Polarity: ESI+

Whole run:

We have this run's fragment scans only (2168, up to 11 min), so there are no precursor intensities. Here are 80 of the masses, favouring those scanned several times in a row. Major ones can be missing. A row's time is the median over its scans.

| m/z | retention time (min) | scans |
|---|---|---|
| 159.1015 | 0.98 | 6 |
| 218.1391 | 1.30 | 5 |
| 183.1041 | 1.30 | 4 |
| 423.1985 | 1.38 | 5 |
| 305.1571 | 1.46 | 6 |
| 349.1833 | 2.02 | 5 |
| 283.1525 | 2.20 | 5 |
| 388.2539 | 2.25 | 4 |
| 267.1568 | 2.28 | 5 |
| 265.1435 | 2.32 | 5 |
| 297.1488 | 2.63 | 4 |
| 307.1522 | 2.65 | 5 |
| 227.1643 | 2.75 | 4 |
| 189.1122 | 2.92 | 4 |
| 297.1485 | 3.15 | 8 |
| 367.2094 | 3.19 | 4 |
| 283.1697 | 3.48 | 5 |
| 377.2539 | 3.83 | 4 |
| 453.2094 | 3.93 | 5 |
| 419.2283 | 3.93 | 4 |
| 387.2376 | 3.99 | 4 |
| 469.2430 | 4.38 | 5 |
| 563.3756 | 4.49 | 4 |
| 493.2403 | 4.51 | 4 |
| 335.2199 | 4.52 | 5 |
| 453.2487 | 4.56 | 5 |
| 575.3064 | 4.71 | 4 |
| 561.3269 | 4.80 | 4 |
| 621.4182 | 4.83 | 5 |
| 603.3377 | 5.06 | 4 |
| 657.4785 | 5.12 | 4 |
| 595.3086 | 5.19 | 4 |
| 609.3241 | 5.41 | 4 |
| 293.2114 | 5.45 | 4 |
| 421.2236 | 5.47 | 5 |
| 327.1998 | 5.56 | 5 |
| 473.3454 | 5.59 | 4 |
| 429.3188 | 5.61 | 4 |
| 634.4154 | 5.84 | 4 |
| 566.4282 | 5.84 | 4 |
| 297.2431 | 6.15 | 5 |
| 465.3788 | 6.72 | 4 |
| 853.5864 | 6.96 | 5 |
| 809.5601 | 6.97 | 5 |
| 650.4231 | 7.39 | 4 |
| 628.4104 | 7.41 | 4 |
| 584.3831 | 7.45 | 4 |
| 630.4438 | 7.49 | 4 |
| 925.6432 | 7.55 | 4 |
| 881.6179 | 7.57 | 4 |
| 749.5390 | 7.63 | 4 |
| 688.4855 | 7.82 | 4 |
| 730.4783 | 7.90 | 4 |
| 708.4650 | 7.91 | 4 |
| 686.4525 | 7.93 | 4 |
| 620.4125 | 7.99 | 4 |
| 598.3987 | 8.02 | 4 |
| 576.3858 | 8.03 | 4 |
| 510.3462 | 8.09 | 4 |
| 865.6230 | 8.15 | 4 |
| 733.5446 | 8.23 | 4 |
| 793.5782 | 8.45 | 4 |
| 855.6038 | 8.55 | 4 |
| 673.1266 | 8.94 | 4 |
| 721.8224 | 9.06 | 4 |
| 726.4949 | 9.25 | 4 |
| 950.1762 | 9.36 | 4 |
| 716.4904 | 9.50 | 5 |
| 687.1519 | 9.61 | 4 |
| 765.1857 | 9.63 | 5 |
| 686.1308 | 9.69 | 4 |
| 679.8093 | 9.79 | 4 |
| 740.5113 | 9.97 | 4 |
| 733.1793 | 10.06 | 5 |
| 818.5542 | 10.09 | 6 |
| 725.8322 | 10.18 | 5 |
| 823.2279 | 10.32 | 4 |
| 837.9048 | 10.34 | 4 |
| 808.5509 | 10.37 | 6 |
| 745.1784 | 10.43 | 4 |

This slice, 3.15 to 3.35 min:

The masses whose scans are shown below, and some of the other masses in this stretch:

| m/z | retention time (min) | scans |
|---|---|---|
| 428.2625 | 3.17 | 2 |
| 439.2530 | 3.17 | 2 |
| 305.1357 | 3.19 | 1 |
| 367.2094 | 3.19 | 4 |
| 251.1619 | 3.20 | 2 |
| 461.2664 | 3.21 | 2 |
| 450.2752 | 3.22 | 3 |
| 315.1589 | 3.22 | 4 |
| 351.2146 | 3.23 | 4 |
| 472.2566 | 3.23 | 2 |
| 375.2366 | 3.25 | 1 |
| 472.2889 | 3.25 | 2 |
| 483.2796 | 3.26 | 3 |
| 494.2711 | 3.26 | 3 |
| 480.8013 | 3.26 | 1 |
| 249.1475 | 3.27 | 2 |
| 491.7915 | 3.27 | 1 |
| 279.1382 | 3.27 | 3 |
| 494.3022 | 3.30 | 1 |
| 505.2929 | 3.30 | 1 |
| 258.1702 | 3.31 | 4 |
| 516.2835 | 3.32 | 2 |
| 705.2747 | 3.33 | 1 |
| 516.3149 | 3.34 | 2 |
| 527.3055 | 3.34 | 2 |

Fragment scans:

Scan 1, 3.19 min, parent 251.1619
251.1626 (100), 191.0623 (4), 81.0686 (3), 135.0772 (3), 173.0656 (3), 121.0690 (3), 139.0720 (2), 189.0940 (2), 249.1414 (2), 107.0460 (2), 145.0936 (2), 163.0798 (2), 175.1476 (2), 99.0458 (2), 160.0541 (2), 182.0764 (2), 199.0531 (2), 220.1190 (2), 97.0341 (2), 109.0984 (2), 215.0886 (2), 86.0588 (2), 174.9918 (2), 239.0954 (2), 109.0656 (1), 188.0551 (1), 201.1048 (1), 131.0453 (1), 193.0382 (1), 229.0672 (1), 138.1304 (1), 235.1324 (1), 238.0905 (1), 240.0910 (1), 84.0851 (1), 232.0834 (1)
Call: Tentative composition C13H24NaO3+.

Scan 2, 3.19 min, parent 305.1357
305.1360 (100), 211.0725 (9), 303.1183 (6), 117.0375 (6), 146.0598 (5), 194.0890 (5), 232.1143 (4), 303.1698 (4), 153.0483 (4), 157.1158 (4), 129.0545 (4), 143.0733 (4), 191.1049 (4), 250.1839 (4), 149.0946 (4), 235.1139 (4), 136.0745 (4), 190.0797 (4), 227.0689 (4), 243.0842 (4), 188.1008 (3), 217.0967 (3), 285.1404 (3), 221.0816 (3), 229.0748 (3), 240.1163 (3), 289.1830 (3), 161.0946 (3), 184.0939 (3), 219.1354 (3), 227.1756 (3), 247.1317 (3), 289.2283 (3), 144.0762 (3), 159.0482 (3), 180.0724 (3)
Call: Tentative composition C15H22NaO5+. This scan alone may not settle the call.

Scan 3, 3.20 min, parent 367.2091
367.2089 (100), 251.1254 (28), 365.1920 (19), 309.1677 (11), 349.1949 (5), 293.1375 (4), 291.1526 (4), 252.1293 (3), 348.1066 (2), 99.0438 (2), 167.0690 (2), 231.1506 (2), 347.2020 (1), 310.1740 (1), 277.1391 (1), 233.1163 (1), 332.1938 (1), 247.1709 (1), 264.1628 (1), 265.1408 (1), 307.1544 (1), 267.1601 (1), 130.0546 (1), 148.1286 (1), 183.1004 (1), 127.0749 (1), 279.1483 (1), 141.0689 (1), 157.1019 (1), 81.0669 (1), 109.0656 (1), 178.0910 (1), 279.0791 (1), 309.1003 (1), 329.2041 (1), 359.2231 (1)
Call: Composition C18H32NaO6+; not identified further. This scan alone may not settle the call. (p = 0.90).
Fragment ions: 367.2089: C18H32NaO6+ precursor | 309.1677: C15H26NaO5+ | 251.1254: C12H20NaO4+ | 99.0438: C5H7O2+

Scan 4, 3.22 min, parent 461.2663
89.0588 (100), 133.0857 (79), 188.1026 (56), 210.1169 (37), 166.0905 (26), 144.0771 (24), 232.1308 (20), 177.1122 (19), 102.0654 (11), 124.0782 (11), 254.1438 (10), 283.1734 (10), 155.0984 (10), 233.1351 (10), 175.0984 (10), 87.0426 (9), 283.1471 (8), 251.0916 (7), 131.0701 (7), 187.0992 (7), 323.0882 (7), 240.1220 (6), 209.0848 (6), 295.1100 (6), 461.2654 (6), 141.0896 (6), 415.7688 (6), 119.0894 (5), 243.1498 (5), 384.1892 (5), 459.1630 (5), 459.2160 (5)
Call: Small ions: 133.0857 C6H13O3+, 131.0701 C6H11O3+, 102.0654 C3H8N3O+. Possible markers: 133.0857 (polyethylene glycol unit). No formula scored well. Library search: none.

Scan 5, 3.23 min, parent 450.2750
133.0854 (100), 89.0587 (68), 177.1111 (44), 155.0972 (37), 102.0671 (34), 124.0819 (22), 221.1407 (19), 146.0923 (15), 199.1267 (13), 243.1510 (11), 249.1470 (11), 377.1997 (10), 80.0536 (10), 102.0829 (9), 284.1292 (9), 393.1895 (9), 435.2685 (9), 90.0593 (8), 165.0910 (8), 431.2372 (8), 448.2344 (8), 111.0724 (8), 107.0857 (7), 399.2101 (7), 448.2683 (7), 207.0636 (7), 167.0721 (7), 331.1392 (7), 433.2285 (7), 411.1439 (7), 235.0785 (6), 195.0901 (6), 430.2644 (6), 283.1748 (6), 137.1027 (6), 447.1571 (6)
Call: Small ions: 146.0923 C5H12N3O2+, 107.0857 C8H11+. No formula scored well. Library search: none.

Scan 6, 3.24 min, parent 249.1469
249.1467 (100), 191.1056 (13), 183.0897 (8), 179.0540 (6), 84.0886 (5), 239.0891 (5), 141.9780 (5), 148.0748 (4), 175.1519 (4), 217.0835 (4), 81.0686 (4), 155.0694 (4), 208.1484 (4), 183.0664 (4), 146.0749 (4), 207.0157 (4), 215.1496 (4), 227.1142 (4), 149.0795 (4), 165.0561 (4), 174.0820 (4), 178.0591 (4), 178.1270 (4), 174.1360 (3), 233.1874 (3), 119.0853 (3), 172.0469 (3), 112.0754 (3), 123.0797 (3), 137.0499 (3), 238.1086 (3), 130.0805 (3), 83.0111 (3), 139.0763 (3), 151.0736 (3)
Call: Small ions: 119.0853 C9H11+, 112.0754 C6H10NO+. No formula scored well. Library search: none.

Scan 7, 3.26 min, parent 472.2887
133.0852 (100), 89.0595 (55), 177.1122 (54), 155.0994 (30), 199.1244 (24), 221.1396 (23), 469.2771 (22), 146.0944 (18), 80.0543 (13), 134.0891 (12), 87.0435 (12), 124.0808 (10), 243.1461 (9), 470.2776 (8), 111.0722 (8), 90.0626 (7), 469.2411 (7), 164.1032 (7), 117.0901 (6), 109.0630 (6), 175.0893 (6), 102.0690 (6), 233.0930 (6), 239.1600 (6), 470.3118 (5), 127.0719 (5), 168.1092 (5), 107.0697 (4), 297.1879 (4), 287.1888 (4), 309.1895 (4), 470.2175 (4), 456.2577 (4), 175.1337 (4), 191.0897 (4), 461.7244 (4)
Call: Tentative composition C24H42NO8+. This scan alone may not settle the call. (p = 0.75).
Fragment ions: 309.1895: C14H29O7+ | 177.1122: C8H17O4+ | 133.0852: C6H13O3+ | 117.0901: C6H13O2+ | 107.0697: C4H11O3+ | 89.0595: C4H9O2+ | 87.0435: C4H7O2+

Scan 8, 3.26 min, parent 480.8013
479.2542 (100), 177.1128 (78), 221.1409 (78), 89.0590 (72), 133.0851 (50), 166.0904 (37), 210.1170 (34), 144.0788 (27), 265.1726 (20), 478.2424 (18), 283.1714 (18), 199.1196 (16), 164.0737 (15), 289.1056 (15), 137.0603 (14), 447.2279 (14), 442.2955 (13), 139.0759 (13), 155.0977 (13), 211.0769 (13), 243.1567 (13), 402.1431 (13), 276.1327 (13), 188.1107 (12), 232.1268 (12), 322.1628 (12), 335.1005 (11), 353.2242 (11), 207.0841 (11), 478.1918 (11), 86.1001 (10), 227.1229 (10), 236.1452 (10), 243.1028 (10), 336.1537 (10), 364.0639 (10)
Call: Small ions: 139.0759 C8H11O2+, 89.0590 C4H9O2+. Possible markers: 89.0590 (polyethylene glycol unit). No formula scored well. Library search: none.

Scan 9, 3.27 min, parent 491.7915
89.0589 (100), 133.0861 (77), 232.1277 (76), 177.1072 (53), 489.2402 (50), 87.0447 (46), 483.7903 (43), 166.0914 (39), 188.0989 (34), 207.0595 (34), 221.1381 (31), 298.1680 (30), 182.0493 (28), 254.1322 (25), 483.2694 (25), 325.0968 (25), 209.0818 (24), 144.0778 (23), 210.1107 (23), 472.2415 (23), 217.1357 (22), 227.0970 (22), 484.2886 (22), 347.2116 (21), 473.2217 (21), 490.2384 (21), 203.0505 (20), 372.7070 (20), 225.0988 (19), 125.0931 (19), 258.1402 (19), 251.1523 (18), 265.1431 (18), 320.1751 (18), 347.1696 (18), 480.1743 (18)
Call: Small ions: 133.0861 C6H13O3+, 89.0589 C4H9O2+. Possible markers: 133.0861 (polyethylene glycol unit), 89.0589 (polyethylene glycol unit). No formula scored well. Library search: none.

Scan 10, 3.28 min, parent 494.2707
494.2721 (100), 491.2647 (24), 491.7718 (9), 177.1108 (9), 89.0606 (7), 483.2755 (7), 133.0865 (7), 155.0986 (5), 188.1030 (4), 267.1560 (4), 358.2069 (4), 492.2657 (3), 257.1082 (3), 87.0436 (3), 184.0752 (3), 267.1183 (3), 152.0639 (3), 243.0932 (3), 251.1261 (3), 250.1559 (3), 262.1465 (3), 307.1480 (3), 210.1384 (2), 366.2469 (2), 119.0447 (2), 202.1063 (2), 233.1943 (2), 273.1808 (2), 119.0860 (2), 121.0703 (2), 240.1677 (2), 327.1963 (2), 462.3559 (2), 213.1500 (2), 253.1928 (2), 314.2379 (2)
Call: Tentative composition C24H41NNaO8+. Another ion of the same compound would help confirm this.

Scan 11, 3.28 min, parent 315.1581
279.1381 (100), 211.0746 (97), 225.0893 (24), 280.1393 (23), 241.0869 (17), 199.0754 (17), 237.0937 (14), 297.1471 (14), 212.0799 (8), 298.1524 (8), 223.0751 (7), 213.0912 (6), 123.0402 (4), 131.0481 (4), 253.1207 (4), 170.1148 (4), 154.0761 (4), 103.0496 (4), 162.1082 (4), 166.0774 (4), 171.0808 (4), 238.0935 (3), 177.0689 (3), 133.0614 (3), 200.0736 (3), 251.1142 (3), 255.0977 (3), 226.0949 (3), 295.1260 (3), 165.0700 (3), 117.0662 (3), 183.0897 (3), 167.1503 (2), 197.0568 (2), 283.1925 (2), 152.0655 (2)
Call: Tentative composition C19H23O4+. This scan alone may not settle the call. (p = 0.83).
Fragment ions: 297.1471: C19H21O3+ | 279.1381: C19H19O2+ | 213.0912: C14H13O2+ | 211.0746: C14H11O2+ | 199.0754: C13H11O2+ | 131.0481: C9H7O+

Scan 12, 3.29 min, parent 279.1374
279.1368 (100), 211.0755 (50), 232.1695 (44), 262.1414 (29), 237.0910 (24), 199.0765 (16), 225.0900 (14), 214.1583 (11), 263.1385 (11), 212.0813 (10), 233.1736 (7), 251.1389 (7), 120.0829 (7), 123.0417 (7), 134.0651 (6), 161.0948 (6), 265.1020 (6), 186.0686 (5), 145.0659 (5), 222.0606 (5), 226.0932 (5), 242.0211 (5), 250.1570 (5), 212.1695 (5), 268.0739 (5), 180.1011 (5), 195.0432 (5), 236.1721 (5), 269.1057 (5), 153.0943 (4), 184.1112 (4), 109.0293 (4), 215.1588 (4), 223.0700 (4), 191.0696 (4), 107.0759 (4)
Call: Tentative composition C19H19O2+.

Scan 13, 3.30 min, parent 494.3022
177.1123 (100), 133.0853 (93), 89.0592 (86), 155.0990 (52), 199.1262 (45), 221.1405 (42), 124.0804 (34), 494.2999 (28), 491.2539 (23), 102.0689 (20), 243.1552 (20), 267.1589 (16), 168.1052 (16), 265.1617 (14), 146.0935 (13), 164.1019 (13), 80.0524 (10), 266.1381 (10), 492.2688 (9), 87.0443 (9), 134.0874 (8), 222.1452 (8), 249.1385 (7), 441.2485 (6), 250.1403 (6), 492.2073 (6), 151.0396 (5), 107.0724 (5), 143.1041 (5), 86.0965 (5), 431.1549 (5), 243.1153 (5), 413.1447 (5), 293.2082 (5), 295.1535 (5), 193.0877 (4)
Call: Small ions: 89.0592 C4H9O2+, 87.0443 C4H7O2+, 86.0965 C5H12N+. Possible markers: 89.0592 (polyethylene glycol unit). No formula scored well. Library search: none.

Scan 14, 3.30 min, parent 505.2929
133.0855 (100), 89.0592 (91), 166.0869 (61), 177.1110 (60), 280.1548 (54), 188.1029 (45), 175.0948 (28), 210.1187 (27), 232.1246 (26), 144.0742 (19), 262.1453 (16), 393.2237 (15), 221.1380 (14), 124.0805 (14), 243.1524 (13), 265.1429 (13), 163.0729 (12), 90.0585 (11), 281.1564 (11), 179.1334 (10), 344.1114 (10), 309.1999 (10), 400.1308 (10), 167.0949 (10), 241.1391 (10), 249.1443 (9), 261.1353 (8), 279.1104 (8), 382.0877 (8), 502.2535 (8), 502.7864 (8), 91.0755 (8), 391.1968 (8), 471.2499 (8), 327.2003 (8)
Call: Small ions: 91.0755 C4H11O2+, 89.0592 C4H9O2+. Possible markers: 89.0592 (polyethylene glycol unit). No formula scored well. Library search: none.

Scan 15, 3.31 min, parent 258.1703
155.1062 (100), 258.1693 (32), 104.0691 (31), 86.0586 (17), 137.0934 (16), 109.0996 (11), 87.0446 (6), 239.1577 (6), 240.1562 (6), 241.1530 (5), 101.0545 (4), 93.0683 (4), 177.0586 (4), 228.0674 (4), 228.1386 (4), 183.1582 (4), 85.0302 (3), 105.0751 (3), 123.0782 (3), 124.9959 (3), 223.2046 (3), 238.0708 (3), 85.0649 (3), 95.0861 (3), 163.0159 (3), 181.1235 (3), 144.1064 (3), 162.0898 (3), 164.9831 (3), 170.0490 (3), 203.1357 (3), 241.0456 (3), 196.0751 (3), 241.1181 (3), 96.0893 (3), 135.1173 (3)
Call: Composition C13H24NO4+; not identified further. This scan alone may not settle the call. (p = 0.96).
Fragment ions: 258.1693: C13H24NO4+ precursor | 155.1062: C9H15O2+ | 87.0446: C4H7O2+

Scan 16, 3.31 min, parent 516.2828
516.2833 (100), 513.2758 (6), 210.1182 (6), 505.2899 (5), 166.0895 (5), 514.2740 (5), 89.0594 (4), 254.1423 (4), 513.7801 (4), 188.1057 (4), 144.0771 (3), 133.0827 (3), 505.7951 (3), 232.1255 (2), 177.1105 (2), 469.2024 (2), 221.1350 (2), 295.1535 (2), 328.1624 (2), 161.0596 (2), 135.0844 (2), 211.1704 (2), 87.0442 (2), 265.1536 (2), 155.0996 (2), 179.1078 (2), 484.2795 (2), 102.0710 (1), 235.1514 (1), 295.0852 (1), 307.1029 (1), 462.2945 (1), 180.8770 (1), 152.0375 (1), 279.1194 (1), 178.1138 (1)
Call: Tentative composition C22H46NO10S+. This scan alone may not settle the call.

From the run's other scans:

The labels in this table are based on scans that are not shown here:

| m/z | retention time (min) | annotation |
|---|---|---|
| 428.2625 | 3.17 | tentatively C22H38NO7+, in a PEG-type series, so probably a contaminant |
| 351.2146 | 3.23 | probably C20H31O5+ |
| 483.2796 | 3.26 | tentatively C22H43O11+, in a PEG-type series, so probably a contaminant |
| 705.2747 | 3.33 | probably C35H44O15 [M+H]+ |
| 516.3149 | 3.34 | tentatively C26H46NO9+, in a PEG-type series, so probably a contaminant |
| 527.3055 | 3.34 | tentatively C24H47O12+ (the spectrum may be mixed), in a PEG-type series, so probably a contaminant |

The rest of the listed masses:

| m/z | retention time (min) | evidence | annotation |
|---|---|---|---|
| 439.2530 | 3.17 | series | likely a PEG-type polymer or detergent, in a series with steps of C2H4O |
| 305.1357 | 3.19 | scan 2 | tentatively C15H22NaO5+ |
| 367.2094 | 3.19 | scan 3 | probably C18H32NaO6+ |
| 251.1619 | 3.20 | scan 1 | tentatively C13H24NaO3+ |
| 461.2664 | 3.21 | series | likely a PEG-type polymer or detergent, in a series with steps of C2H4O |
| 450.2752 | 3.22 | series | likely a PEG-type polymer or detergent, in a series with steps of C2H4O |
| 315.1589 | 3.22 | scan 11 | tentatively C19H23O4+ |
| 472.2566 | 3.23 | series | likely a PEG-type polymer or detergent, in a series with steps of C2H4O |
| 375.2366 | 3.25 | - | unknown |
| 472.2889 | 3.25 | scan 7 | tentatively C24H42NO8+, in a PEG-type series, so probably a contaminant |
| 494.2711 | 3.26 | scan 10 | tentatively C24H41NNaO8+, in a PEG-type series, so probably a contaminant |
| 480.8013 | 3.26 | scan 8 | unknown |
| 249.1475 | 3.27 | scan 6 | unknown |
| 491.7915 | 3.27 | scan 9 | unknown |
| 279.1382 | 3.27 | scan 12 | tentatively C19H19O2+ |
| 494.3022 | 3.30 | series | likely a PEG-type polymer or detergent, in a series with steps of C2H4O |
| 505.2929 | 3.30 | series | likely a PEG-type polymer or detergent, in a series with steps of C2H4O |
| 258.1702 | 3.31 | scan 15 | probably C13H24NO4+ |
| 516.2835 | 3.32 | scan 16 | tentatively C22H46NO10S+, in a PEG-type series, so probably a contaminant |